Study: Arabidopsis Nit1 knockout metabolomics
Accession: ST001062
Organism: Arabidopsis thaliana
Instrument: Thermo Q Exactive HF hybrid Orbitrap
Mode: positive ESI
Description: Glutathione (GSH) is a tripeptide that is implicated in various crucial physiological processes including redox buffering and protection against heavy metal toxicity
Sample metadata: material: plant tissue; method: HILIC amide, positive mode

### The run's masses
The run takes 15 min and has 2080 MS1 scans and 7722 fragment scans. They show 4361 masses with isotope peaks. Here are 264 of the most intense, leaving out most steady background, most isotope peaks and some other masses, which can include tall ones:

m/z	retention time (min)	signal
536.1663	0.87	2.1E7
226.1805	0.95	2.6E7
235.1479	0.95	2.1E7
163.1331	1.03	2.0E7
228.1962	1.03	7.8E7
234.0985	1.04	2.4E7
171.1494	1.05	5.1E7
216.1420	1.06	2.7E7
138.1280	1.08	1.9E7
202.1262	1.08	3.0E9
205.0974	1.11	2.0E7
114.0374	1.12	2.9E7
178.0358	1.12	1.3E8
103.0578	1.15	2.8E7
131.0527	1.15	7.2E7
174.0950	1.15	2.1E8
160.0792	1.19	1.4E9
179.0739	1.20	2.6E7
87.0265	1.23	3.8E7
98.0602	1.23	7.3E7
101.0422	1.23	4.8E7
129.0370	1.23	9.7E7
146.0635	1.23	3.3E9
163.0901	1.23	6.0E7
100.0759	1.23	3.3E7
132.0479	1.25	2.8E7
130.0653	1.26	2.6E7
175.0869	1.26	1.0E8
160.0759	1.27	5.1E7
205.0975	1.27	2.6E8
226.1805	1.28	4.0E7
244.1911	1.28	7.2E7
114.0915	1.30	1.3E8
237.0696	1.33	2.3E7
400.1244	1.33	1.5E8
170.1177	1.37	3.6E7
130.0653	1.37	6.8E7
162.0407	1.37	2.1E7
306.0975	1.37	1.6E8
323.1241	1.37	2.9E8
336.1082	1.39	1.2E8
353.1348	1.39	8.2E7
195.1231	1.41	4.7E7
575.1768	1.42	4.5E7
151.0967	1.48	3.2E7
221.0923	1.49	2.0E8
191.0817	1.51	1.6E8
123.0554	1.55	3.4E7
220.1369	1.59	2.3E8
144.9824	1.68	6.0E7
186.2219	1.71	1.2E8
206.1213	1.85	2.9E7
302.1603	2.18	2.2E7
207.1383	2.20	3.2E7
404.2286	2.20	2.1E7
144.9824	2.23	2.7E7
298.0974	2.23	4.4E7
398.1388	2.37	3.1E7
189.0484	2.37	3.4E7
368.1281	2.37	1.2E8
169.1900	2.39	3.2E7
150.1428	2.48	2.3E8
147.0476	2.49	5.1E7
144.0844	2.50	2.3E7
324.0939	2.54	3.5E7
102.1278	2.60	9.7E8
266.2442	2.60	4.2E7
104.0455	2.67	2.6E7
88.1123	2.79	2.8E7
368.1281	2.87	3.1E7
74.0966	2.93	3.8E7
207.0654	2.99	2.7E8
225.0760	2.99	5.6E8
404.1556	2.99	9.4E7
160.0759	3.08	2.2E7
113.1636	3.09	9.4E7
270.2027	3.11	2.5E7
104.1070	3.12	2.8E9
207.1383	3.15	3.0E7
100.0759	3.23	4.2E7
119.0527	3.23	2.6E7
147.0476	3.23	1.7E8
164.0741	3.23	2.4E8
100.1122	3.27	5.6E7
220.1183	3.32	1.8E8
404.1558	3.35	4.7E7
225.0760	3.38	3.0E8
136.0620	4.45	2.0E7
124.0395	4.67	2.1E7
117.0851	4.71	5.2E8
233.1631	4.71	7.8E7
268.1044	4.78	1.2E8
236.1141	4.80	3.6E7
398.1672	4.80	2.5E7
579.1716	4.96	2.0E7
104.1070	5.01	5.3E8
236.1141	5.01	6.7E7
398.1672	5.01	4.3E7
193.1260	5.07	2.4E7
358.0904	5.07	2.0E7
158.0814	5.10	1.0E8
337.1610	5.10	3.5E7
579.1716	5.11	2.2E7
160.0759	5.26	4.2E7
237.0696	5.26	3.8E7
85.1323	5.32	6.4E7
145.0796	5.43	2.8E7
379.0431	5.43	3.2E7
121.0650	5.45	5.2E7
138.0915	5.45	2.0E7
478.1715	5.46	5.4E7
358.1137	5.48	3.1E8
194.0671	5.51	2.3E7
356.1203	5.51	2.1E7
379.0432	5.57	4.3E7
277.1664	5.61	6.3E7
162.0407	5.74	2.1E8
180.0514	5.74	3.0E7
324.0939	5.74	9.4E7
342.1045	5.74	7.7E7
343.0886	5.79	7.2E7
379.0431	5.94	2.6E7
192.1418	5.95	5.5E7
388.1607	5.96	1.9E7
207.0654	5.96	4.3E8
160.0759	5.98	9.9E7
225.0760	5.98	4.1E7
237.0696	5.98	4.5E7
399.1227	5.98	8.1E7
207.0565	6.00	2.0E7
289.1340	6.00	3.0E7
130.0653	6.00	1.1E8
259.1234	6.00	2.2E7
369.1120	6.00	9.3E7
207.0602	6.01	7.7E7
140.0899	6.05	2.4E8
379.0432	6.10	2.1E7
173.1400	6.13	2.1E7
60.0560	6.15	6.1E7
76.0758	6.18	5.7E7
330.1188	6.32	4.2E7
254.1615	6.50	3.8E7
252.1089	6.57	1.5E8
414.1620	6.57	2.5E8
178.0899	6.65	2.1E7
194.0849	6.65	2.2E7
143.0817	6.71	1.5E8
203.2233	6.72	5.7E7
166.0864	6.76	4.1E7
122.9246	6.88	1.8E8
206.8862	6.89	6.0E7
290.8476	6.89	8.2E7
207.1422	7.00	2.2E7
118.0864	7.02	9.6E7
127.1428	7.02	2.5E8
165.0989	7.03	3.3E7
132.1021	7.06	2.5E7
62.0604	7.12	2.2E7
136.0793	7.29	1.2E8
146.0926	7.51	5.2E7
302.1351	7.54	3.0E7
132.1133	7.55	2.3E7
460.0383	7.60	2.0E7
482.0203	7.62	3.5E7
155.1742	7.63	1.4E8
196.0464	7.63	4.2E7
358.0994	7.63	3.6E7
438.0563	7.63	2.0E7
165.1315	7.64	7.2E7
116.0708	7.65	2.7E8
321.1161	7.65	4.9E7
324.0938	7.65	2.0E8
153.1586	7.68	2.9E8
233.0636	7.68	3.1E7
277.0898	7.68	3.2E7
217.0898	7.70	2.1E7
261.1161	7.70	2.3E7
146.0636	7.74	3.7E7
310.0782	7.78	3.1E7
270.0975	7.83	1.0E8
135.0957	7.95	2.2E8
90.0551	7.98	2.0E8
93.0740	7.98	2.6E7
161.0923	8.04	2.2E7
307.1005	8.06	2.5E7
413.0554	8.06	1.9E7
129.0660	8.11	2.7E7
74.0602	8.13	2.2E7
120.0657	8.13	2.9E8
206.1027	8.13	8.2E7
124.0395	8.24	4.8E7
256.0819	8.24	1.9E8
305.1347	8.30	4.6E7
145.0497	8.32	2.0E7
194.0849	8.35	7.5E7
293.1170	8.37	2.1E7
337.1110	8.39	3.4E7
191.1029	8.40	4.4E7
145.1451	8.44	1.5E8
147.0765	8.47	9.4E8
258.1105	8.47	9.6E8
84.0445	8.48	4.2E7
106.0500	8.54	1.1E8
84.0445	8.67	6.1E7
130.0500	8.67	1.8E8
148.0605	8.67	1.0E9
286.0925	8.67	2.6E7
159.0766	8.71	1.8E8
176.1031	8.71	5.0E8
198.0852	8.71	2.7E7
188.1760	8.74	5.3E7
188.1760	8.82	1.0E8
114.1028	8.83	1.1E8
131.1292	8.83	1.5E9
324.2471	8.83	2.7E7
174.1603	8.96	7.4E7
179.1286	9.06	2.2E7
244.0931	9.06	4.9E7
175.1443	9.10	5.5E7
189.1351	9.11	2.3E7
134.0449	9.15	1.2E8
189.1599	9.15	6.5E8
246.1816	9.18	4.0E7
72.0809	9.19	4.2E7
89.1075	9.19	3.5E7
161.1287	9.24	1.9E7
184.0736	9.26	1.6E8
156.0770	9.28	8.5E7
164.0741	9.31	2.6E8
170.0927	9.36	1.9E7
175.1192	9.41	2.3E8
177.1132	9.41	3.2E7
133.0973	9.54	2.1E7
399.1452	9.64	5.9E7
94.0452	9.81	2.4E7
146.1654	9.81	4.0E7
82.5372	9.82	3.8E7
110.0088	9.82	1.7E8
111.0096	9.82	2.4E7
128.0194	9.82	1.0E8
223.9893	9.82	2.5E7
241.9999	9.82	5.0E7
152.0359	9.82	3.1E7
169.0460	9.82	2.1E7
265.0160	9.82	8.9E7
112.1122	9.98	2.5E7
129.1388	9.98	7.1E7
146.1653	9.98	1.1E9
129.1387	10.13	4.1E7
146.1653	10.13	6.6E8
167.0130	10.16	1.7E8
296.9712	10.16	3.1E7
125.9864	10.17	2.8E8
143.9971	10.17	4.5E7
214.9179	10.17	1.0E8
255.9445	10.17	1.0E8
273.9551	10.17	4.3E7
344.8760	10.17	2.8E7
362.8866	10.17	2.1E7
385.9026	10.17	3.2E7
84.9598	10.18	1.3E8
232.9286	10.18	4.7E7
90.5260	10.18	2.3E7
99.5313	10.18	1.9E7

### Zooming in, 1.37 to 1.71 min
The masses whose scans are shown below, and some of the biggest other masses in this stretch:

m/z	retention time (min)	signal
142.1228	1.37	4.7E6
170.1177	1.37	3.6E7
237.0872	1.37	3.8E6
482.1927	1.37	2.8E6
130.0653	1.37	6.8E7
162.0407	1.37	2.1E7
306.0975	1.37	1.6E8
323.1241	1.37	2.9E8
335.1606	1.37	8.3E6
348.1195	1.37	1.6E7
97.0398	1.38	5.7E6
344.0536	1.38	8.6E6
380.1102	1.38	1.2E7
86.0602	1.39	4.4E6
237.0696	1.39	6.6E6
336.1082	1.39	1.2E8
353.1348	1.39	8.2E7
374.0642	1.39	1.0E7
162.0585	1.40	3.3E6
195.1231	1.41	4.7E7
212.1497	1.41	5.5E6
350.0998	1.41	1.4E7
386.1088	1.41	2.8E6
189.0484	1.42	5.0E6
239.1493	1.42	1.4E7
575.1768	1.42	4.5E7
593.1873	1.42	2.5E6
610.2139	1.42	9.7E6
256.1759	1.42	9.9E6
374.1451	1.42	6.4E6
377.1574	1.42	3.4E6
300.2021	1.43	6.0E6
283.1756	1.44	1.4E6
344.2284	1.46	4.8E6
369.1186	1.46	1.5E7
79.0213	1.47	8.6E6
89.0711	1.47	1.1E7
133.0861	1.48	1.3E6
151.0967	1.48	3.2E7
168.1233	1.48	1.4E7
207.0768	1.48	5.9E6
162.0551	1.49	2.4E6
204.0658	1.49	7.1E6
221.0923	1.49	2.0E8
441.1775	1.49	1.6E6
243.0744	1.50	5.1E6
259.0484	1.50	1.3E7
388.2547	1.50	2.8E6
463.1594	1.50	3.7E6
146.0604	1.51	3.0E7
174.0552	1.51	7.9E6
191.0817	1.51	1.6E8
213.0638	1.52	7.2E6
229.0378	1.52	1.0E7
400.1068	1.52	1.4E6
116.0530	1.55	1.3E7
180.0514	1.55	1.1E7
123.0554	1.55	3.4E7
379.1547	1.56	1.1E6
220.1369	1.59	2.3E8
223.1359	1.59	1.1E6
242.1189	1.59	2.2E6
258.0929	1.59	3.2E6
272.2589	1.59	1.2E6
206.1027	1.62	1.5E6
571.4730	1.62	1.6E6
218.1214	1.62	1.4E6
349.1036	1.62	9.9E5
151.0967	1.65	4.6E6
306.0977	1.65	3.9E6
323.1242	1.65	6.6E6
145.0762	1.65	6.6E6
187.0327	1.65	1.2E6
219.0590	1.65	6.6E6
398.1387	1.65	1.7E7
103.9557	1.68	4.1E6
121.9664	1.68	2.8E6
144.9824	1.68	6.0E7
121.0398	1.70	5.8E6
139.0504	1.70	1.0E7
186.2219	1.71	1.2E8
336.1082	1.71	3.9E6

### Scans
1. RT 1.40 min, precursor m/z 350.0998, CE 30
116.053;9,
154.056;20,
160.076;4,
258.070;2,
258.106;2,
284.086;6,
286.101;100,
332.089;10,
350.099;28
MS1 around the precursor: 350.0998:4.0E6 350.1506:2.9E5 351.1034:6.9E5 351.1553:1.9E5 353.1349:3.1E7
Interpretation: C16H20N3O2S2+; most likely C16H19N3O2S2 as [M+H]+. No structure assigned.
Assigned peaks: 350.099: C16H20N3O2S2+ precursor; 332.089: C16H18N3OS2+; 286.101: C15H16N3OS+; 284.086: C15H14N3OS+; 154.056: C7H10N2S+•; 116.053: C5H10NS+

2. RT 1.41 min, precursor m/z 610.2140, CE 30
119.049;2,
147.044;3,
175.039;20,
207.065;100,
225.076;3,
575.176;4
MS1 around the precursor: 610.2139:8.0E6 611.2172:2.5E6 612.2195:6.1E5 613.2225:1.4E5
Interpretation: [M+NH4]+ of C28H32O14: Disinapoyl Hexoside, COc1cc(C=CC(=O)OC2OC(CO)C(O)C(O)C2OC(=O)C=Cc2cc(OC)c(O)c(OC)c2)cc(OC)c1O, or an isomer much like it. Class: Cinnamic acids and derivatives.
Assigned peaks: 207.065: C11H11O4+; 175.039: C10H7O3+
Ranked candidates for C28H32O14 [M+NH4]+: 0.25 Disinapoyl Hexoside, COc1cc(C=CC(=O)OC2OC(CO)C(O)C(O)C2OC(=O)C=Cc2cc(OC)c(O)c(OC)c2)cc(OC)c1O; 0.17 COc1cc(C=CC(=O)OC2OC(CO)C(O)C(OC(=O)C=Cc3cc(OC)c(O)c(OC)c3)C2O)cc(OC)c1O; 0.04 COc1cc(C=CC(=O)OCC2OC(O)C(O)C(OC(=O)C=Cc3cc(OC)c(O)c(OC)c3)C2O)cc(OC)c1O (in silico); 0.03 COc1cc(C=CC(=O)OCC2OC(OC(=O)C=Cc3cc(OC)c(O)c(OC)c3)C(O)C(O)C2O)cc(OC)c1O; 0.51 not listed

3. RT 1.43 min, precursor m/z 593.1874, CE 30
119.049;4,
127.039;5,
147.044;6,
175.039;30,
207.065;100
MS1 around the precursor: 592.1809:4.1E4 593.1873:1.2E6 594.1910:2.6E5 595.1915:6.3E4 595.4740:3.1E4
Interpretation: Comes out with scan 2, and the two masses fit one molecule, C28H32O14, as [M+NH4]+ there and [M+H]+ here. So this ion is probably C28H33O14+.
Assigned peaks: 207.065: C11H11O4+; 175.039: C10H7O3+; 147.044: C9H7O2+; 127.039: C6H7O3+

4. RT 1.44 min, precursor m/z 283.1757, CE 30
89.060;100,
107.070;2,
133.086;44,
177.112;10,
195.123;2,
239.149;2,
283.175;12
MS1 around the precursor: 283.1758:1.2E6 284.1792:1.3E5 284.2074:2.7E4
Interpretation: C12H26O7, seen as [M+H]+. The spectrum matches Hexaethylene glycol, OCCOCCOCCOCCOCCOCCO (MSI level 2). Compound class: Organic oxygen compounds / Organooxygen compounds.
Assigned peaks: 283.175: C12H27O7+ precursor; 239.149: C10H23O6+; 195.123: C8H19O5+ (*OCCOCCOCCOCCO); 177.112: C8H17O4+ (*CCOCCOCCOCCO); 133.086: C6H13O3+ (*CCOCCOCCO); 89.060: C4H9O2+ (*CCOCCO)

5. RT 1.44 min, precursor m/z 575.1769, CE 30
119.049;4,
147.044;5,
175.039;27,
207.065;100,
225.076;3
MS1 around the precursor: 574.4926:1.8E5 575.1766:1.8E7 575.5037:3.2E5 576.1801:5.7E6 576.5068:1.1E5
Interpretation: Comes out with scan 2, and the two masses fit one molecule, C28H32O14, as [M+NH4]+ there and [M+H-H2O]+ here. The ion is then C28H31O13+.
Assigned peaks: 207.065: C11H11O4+; 175.039: C10H7O3+; 147.044: C9H7O2+

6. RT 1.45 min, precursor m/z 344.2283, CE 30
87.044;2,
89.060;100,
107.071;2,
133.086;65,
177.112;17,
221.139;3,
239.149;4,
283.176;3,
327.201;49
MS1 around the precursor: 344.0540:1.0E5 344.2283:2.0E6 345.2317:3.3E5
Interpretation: Best structure, with high confidence: heptaethylene glycol, OCCOCCOCCOCCOCCOCCOCCO (C14H30O8, [M+NH4]+). Class: Organooxygen compounds.
Assigned peaks: 327.201: C14H31O8+; 239.149: C10H23O6+ (*OCCOCCOCCOCCOCCO); 177.112: C8H17O4+ (*CCOCCOCCOCCO); 133.086: C6H13O3+ (*CCOCCOCCO); 89.060: C4H9O2+ (*CCOCCO)
Ranked candidates for C14H30O8 [M+NH4]+: 0.96 heptaethylene glycol, OCCOCCOCCOCCOCCOCCOCCO; 0.04 not listed

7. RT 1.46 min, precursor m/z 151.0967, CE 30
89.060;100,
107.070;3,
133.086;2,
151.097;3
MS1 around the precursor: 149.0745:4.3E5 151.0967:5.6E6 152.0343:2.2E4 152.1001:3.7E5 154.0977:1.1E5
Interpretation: Likely Triethylene glycol, OCCOCCOCCO (C6H14O4, [M+H]+). Class: Organooxygen compounds.
Assigned peaks: 151.097: C6H15O4+ precursor; 89.060: C4H9O2+ (*CCOCCO)
Ranked candidates for C6H14O4 [M+H]+: 0.73 Triethylene glycol, OCCOCCOCCO; 0.27 not listed

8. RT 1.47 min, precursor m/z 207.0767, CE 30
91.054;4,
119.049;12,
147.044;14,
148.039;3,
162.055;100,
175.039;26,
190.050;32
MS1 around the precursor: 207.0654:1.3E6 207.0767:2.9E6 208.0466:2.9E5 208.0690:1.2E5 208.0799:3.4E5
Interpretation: C10H11N2O3+; most likely C10H10N2O3 as [M+H]+. No structure assigned.
Assigned peaks: 190.050: C10H8NO3+; 162.055: C9H8NO2+; 147.044: C9H7O2+; 119.049: C8H7O+
Ranked candidates for C10H10N2O3 [M+H]+: 0.06 2-amino-2-(5-hydroxy-1H-indol-3-yl)acetic acid, NC(C(=O)O)c1c[nH]c2ccc(O)cc12; 0.04 Caroxazone, NC(=O)CN1Cc2ccccc2OC1=O; 0.90 not listed

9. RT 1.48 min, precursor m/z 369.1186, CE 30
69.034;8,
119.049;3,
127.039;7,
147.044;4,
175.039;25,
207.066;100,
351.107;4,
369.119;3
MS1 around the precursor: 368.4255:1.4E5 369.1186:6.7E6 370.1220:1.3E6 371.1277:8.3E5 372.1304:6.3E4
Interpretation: Composition C17H21O9+; not identified further. Class: Cinnamic acids and derivatives.
Assigned peaks: 369.119: C17H21O9+ precursor; 351.107: C17H19O8+; 207.066: C11H11O4+; 175.039: C10H7O3+; 147.044: C9H7O2+; 127.039: C6H7O3+; 69.034: C4H5O+

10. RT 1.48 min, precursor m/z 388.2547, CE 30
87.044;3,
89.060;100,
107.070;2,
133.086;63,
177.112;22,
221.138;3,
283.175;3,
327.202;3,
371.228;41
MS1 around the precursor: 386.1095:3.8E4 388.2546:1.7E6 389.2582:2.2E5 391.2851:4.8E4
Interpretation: Best structure, with high confidence: Octaethylene glycol, OCCOCCOCCOCCOCCOCCOCCOCCO (C16H34O9, [M+NH4]+).
Assigned peaks: 371.228: C16H35O9+; 177.112: C8H17O4+ (*CCOCCOCCOCCO); 133.086: C6H13O3+ (*CCOCCOCCO); 89.060: C4H9O2+ (*CCOCCO)
Ranked candidates for C16H34O9 [M+NH4]+: 0.92 Octaethylene glycol, OCCOCCOCCOCCOCCOCCOCCOCCO; 0.08 not listed

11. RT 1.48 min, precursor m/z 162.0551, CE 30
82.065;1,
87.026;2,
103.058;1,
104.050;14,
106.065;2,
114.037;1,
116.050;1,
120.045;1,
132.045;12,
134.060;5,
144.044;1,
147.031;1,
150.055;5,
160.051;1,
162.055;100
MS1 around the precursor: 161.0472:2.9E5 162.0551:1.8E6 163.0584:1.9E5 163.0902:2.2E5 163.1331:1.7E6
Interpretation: Composition C9H8NO2+; not identified further.
Assigned peaks: 144.044: C9H6NO+; 134.060: C8H8NO+; 132.045: C8H6NO+; 120.045: C7H6NO+; 116.050: C8H6N+; 106.065: C7H8N+; 104.050: C7H6N+

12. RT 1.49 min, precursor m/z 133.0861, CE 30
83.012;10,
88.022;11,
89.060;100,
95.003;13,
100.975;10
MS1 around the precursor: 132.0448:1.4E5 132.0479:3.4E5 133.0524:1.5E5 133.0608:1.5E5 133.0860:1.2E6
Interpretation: Appears at about the same time as scan 6, whose fragments include this mass, so it may be a piece broken off in the ion source. Going by this scan only: Composition C6H13O3+; not identified further. May be an in-source fragment.
Assigned peaks: 89.060: C4H9O2+

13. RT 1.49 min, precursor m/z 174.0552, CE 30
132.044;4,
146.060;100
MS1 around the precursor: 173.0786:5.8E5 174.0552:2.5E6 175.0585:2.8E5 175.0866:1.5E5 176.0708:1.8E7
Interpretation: Composition C10H8NO2+; not identified further.
Assigned peaks: 146.060: C9H8NO+
Ranked candidates: 0.26 (2-oxo-2,3-dihydro-1H-indol-3-yl)acetic acid, O=C(O)CC1C(O)=Nc2ccccc21 as [M+H-H2O]+; 0.04 N-Phenylmaleimide, O=C1C=CC(=O)N1c1ccccc1 as [M+H]+; 0.70 not listed

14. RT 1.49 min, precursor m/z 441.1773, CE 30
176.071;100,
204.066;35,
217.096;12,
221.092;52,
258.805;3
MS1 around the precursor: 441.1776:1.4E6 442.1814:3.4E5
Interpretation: Composition C22H25N4O6+; not identified further.
Assigned peaks: 221.092: C11H13N2O3+; 204.066: C11H10NO3+; 176.071: C10H10NO2+

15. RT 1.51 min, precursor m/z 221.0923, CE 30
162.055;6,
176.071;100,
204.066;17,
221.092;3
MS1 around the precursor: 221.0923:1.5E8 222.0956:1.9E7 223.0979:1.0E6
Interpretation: C11H13N2O3+; most likely C11H12N2O3 as [M+H]+. No structure assigned.
Assigned peaks: 221.092: C11H13N2O3+ precursor; 204.066: C11H10NO3+; 176.071: C10H10NO2+; 162.055: C9H8NO2+
Ranked candidates for C11H12N2O3 [M+H]+: 0.24 5-hydroxy-l-tryptophan, NC(Cc1c[nH]c2ccc(O)cc12)C(=O)O; 0.05 2-(5-methoxy-2-oxo-1,3-dihydroindol-3-yl)acetamide, COc1ccc2c(c1)C(CC(N)=O)C(=O)N2; 0.05 2-(6-hydroxy-5-methoxy-1H-indol-3-yl)acetamide, COc1cc2c(CC(N)=O)c[nH]c2cc1O; 0.66 not listed

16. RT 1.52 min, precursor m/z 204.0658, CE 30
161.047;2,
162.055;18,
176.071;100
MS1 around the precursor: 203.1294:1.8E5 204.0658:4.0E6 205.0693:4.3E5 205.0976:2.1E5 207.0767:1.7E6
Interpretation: Comes out with scan 15, and the two masses fit one molecule, C11H12N2O3, as [M+H]+ there and [M+H-NH3]+ here. That would make the ion C11H10NO3+.
Assigned peaks: 176.071: C10H10NO2+; 162.055: C9H8NO2+

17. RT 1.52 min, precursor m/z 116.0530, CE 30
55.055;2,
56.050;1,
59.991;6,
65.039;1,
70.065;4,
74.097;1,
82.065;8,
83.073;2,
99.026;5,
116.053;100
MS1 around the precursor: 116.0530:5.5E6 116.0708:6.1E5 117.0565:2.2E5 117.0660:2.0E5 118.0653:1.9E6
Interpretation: Composition C5H10NS+; not identified further.
Assigned peaks: 116.053: C5H10NS+ precursor; 99.026: C5H7S+; 82.065: C5H8N+; 70.065: C4H8N+; 65.039: C5H5+; 59.991: CH2NS+; 56.050: C3H6N+; 55.055: C4H7+

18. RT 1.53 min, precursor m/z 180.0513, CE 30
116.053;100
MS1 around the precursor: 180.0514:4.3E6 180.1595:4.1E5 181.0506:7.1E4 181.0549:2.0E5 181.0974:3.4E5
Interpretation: C6H14NOS2+; most likely C6H13NOS2 as [M+H]+. No structure assigned.
Assigned peaks: 116.053: C5H10NS+

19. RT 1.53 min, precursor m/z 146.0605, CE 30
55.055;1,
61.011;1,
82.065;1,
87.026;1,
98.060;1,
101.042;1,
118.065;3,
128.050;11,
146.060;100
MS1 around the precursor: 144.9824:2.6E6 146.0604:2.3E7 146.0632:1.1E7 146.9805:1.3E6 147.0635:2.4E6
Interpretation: Composition C9H8NO+; not identified further.
Assigned peaks: 146.060: C9H8NO+ precursor; 128.050: C9H6N+; 118.065: C8H8N+

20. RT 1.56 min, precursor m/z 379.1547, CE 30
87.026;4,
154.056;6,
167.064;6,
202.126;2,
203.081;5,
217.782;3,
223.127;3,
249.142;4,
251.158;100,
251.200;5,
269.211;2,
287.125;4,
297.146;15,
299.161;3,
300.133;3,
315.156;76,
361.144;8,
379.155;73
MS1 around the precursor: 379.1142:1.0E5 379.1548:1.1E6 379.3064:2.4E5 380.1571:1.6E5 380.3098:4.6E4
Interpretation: Best ion formula, uncertain: C16H21N6O5+. What was isolated is the M+2 isotope of that ion.

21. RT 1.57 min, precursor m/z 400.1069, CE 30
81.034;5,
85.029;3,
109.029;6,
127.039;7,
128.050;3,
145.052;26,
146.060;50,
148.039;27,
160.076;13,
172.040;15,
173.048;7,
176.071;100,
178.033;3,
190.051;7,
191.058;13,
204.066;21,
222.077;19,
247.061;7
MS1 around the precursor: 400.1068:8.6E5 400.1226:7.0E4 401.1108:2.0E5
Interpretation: Best ion formula, uncertain: C17H22NO8S+.
Assigned peaks: 247.061: C13H11O5+; 222.077: C11H12NO4+; 204.066: C11H10NO3+; 191.058: C10H9NO3+•; 190.051: C10H8NO3+; 176.071: C10H10NO2+; 172.040: C10H6NO2+; 160.076: C10H10NO+; 148.039: C8H6NO2+; 146.060: C9H8NO+; 145.052: C9H7NO+•; 127.039: C6H7O3+; 109.029: C6H5O2+; 81.034: C5H5O+

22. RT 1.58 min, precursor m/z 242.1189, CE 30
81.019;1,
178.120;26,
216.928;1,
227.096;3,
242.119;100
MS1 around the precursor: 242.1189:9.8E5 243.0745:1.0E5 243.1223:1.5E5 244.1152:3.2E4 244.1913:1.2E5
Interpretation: Composition C10H21NNaO2S+; not identified further. Another ion of the same compound would help confirm this.
Assigned peaks: 242.119: C10H21NNaO2S+ precursor; 178.120: C9H17NNaO+

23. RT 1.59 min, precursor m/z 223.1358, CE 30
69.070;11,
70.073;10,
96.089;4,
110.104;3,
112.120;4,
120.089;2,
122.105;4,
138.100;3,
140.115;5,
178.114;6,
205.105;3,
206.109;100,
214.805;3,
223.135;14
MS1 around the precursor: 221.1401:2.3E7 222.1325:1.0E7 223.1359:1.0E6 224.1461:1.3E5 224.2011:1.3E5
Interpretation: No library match. No formula scored well. Losses from the precursor: NH3 to 206.109.

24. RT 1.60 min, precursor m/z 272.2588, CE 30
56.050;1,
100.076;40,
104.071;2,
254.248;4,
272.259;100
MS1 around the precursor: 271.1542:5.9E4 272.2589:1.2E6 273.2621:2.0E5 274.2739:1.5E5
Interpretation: C16H34NO2+; most likely C16H33NO2 as [M+H]+. No structure assigned.
Assigned peaks: 272.259: C16H34NO2+ precursor; 254.248: C16H32NO+; 104.071: C4H10NO2+; 100.076: C5H10NO+
Ranked candidates for C16H33NO2 [M+H]+: 0.23 4-dodecyl-4-oxidomorpholin-4-ium, CCCCCCCCCCCC[N+]1([O-])CCOCC1; 0.77 not listed

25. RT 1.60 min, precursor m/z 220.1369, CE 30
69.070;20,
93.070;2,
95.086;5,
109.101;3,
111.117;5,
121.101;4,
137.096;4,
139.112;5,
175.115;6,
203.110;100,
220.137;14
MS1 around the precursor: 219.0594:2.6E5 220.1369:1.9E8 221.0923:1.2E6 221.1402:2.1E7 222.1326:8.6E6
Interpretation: Appears at about the same time as scan 22, and together they fit one molecule, C10H21NO2S, as [M+Na]+ there and [M+H]+ here. So this ion is probably C10H22NO2S+.
Assigned peaks: 220.137: C10H22NO2S+ precursor; 203.110: C10H19O2S+; 175.115: C9H19OS+; 139.112: C9H15O+; 111.117: C8H15+; 95.086: C7H11+; 69.070: C5H9+

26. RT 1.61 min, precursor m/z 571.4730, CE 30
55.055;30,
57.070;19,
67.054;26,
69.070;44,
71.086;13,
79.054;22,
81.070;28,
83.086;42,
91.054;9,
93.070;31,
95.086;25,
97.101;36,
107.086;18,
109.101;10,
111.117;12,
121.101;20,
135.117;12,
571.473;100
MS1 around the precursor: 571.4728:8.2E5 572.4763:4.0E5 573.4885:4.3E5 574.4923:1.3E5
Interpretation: Composition C37H63O4+; not identified further. Class: Glycerolipids.
Assigned peaks: 571.473: C37H63O4+ precursor; 135.117: C10H15+; 121.101: C9H13+; 111.117: C8H15+; 109.101: C8H13+; 107.086: C8H11+; 97.101: C7H13+; 95.086: C7H11+; 93.070: C7H9+; 91.054: C7H7+; 83.086: C6H11+; 81.070: C6H9+; 79.054: C6H7+; 71.086: C5H11+; 69.070: C5H9+; 67.054: C5H7+; 57.070: C4H9+; 55.055: C4H7+

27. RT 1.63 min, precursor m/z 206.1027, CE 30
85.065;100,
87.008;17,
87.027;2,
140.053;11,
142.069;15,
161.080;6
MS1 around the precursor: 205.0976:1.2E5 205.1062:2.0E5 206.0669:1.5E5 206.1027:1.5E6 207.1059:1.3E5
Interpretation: C8H16NO5+; most likely C8H12O5 as [M+NH4]+. No structure assigned.
Assigned peaks: 87.008: C3H3O3+; 85.065: C5H9O+

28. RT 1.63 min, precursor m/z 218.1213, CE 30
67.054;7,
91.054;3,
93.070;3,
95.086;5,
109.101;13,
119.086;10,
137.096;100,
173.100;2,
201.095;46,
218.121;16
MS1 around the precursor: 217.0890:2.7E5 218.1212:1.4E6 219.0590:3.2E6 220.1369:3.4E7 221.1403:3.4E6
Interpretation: Composition C10H20NO2S+; not identified further.
Assigned peaks: 218.121: C10H20NO2S+ precursor; 201.095: C10H17O2S+; 137.096: C9H13O+; 119.086: C9H11+; 109.101: C8H13+; 95.086: C7H11+; 67.054: C5H7+

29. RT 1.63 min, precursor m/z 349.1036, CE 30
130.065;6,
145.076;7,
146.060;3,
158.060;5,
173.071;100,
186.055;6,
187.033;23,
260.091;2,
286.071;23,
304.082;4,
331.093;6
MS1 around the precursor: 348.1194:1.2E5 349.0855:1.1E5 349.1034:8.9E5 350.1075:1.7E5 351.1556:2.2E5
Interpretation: Best ion formula, uncertain: C16H17N2O7+.
Assigned peaks: 331.093: C16H15N2O6+; 304.082: C15H14NO6+; 286.071: C15H12NO5+; 186.055: C11H8NO2+; 173.071: C10H9N2O+; 158.060: C10H8NO+; 145.076: C9H9N2+; 130.065: C9H8N+

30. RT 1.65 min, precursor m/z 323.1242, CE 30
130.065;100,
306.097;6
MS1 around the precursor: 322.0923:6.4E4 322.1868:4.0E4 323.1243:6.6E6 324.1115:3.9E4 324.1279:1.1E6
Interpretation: Composition C15H19N2O6+; not identified further.
Assigned peaks: 306.097: C15H16NO6+; 130.065: C9H8N+
Ranked candidates for C15H15NO6 [M+NH4]+: 0.18 O=C1OC2C(O)COC2(O)C1(O)Cc1c[nH]c2ccccc12; 0.06 O=C1OC2C(O)COC2(OCc2c[nH]c3ccccc23)C1O; 0.76 not listed

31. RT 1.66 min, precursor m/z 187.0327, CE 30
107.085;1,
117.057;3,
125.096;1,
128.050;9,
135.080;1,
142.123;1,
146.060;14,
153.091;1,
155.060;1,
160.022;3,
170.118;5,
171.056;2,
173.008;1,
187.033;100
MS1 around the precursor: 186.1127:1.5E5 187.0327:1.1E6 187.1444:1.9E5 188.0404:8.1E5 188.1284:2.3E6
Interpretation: Composition C10H7N2S+; not identified further. May be an in-source fragment.

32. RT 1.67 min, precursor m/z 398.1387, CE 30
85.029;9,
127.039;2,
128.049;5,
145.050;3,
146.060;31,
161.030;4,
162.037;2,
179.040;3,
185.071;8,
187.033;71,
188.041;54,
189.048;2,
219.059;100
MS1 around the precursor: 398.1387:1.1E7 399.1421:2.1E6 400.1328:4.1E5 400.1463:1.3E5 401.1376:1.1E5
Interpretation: C17H24N3O6S+; most likely C17H20N2O6S as [M+NH4]+. No structure assigned.
Assigned peaks: 219.059: C11H11N2OS+; 188.041: C10H8N2S+•; 187.033: C10H7N2S+; 185.071: C11H9N2O+; 146.060: C9H8NO+; 128.049: C9H6N+; 85.029: C4H5O2+

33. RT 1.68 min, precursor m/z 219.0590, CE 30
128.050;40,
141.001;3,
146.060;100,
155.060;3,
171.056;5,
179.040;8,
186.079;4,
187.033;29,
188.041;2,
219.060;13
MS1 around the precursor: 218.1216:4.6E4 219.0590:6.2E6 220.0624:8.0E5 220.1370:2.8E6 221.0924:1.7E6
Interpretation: Appears at about the same time as scan 32, whose fragments include this mass, so it may be a piece broken off in the ion source. Going by this scan only: Composition C11H11N2OS+; not identified further.
Assigned peaks: 219.060: C11H11N2OS+ precursor; 187.033: C10H7N2S+; 171.056: C10H7N2O+; 146.060: C9H8NO+; 128.050: C9H6N+

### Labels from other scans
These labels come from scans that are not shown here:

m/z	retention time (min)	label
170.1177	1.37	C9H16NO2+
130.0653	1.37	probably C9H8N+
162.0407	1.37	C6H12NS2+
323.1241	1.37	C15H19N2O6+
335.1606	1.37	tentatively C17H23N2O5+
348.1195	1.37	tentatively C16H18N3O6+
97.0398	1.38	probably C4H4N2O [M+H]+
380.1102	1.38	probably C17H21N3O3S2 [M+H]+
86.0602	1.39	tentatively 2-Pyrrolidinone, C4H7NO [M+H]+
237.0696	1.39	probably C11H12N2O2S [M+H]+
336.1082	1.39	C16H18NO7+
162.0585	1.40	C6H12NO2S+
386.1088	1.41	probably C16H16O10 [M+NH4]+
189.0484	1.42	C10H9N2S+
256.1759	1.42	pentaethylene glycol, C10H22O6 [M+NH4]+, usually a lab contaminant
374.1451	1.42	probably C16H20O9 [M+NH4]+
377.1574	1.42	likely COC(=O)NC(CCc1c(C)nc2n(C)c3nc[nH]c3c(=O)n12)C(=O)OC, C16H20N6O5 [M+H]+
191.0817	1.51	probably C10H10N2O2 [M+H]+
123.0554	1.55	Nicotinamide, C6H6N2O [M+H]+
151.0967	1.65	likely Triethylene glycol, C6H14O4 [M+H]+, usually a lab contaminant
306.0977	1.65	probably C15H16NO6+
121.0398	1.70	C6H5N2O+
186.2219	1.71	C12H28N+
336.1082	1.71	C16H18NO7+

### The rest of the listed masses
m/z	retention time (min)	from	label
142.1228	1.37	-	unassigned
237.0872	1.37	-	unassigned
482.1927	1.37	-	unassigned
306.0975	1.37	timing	probably [M+H]+ of the molecule that gives 323.1241 (C15H15NO6)
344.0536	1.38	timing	probably [M+K]+ of the molecule that gives 323.1241 (C15H15NO6)
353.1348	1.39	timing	probably [M+NH4]+ of the molecule that gives 336.1082 (C16H17NO7)
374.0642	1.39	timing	probably [M+K]+ of the molecule that gives 336.1082 (C16H17NO7)
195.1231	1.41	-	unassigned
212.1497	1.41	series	probably an ethoxylated polymer, in a series with steps of C2H4O
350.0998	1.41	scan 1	probably C16H19N3O2S2 [M+H]+
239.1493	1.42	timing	probably [M+H]+ of the molecule that gives 256.1759 (pentaethylene glycol), usually a lab contaminant
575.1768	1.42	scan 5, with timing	probably [M+H-H2O]+ of the molecule that gives 610.2139 (Disinapoyl Hexoside or an isomer)
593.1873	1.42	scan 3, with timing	probably [M+H]+ of the molecule that gives 610.2139 (Disinapoyl Hexoside or an isomer)
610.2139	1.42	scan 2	Disinapoyl Hexoside or an isomer, C28H32O14 [M+NH4]+
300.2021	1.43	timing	probably [M+NH4]+ of the molecule that gives 283.1756 (putatively Hexaethylene glycol), usually a lab contaminant
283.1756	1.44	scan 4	putatively Hexaethylene glycol, C12H26O7 [M+H]+, usually a lab contaminant
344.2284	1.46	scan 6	heptaethylene glycol, C14H30O8 [M+NH4]+, usually a lab contaminant
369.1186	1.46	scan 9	C17H21O9+
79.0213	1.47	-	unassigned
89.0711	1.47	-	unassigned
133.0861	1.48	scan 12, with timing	probably [M+H-H2O]+ of the molecule that gives 151.0967 (likely Triethylene glycol), usually a lab contaminant
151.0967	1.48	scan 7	likely Triethylene glycol, C6H14O4 [M+H]+, usually a lab contaminant
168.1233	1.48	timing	probably [M+NH4]+ of the molecule that gives 151.0967 (likely Triethylene glycol), usually a lab contaminant
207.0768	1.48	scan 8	probably C10H10N2O3 [M+H]+
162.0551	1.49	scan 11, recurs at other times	C9H8NO2+ (perhaps background, or a peak's tail)
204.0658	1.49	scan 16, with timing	probably [M+H-NH3]+ of the molecule that gives 221.0923 (C11H12N2O3)
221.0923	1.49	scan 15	probably C11H12N2O3 [M+H]+
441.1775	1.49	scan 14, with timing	probably [2M+H]+ of the molecule that gives 221.0923 (C11H12N2O3)
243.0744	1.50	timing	probably [M+Na]+ of the molecule that gives 221.0923 (C11H12N2O3)
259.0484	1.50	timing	probably [M+K]+ of the molecule that gives 221.0923 (C11H12N2O3)
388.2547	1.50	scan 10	Octaethylene glycol, C16H34O9 [M+NH4]+, usually a lab contaminant
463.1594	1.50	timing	probably [2M+Na]+ of the molecule that gives 221.0923 (C11H12N2O3)
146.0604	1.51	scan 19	C9H8NO+
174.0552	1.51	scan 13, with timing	probably [M+H-NH3]+ of the molecule that gives 191.0817 (C10H10N2O2)
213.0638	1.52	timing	probably [M+Na]+ of the molecule that gives 191.0817 (C10H10N2O2)
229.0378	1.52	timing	probably [M+K]+ of the molecule that gives 191.0817 (C10H10N2O2)
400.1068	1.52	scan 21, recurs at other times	tentatively C17H22NO8S+ (perhaps background, or a peak's tail)
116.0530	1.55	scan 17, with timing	C5H10NS+, probably an in-source fragment of the molecule that gives 180.0514 (C6H13NOS2)
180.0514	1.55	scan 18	probably C6H13NOS2 [M+H]+
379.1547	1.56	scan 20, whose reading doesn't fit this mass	unassigned
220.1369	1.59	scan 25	C10H22NO2S+, which with 242.1189 and 258.0929 fits [M+H]+ of C10H21NO2S
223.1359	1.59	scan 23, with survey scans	probably an isotope peak of 220.1369
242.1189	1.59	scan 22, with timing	probably [M+Na]+ of the molecule that gives 220.1369 (C10H21NO2S)
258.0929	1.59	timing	probably [M+K]+ of the molecule that gives 220.1369 (C10H21NO2S)
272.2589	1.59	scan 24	probably C16H33NO2 [M+H]+
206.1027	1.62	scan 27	probably C8H12O5 [M+NH4]+
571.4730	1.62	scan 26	C37H63O4+
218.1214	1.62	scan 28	C10H20NO2S+
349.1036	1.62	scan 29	tentatively C16H17N2O7+
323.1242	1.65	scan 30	C15H19N2O6+
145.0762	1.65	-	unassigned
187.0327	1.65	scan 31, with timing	C10H7N2S+, probably an in-source fragment of the molecule that gives 398.1387 (C17H20N2O6S)
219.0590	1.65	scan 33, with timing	C11H11N2OS+, probably an in-source fragment of the molecule that gives 398.1387 (C17H20N2O6S)
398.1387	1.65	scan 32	probably C17H20N2O6S [M+NH4]+
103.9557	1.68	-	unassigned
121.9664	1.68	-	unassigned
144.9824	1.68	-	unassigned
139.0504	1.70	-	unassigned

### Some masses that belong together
- At 1.37 min, 3 masses probably come from one molecule, C15H15NO6: 323.1241 [M+NH4]+, 306.0975 [M+H]+ and 344.0536 [M+K]+.
- At 1.39 min, 3 masses probably come from one molecule, C16H17NO7: 336.1082 [M+H]+, 353.1348 [M+NH4]+ and 374.0642 [M+K]+.
- At 1.42 min, 3 masses probably come from one molecule, Disinapoyl Hexoside or an isomer (C28H32O14): 610.2139 [M+NH4]+, 593.1873 [M+H]+ and 575.1768 [M+H-H2O]+.
- At 1.42 min, 2 masses probably come from one molecule, pentaethylene glycol (C10H22O6), usually a lab contaminant: 256.1759 [M+NH4]+ and 239.1493 [M+H]+.
- At 1.44 min, 2 masses probably come from one molecule, putatively Hexaethylene glycol (C12H26O7), usually a lab contaminant: 283.1756 [M+H]+ and 300.2021 [M+NH4]+.
- At 1.48 min, 3 masses probably come from one molecule, likely Triethylene glycol (C6H14O4), usually a lab contaminant: 151.0967 [M+H]+, 168.1233 [M+NH4]+ and 133.0861 [M+H-H2O]+.
- At 1.49 min, 6 masses probably come from one molecule, C11H12N2O3: 221.0923 [M+H]+, 243.0744 [M+Na]+, 259.0484 [M+K]+, 441.1775 [2M+H]+, 463.1594 [2M+Na]+ and 204.0658 [M+H-NH3]+.
- At 1.51 min, 4 masses probably come from one molecule, C10H10N2O2: 191.0817 [M+H]+, 213.0638 [M+Na]+, 229.0378 [M+K]+ and 174.0552 [M+H-NH3]+.
- At 1.55 min, 2 masses probably come from one molecule, C6H13NOS2: 180.0514 [M+H]+ and 116.0530 fragment.
- At 1.59 min, 3 masses probably come from one molecule, C10H21NO2S: 220.1369 [M+H]+, 242.1189 [M+Na]+ and 258.0929 [M+K]+.
- At 1.65 min, 3 masses probably come from one molecule, C17H20N2O6S: 398.1387 [M+NH4]+, 187.0327 fragment and 219.0590 fragment.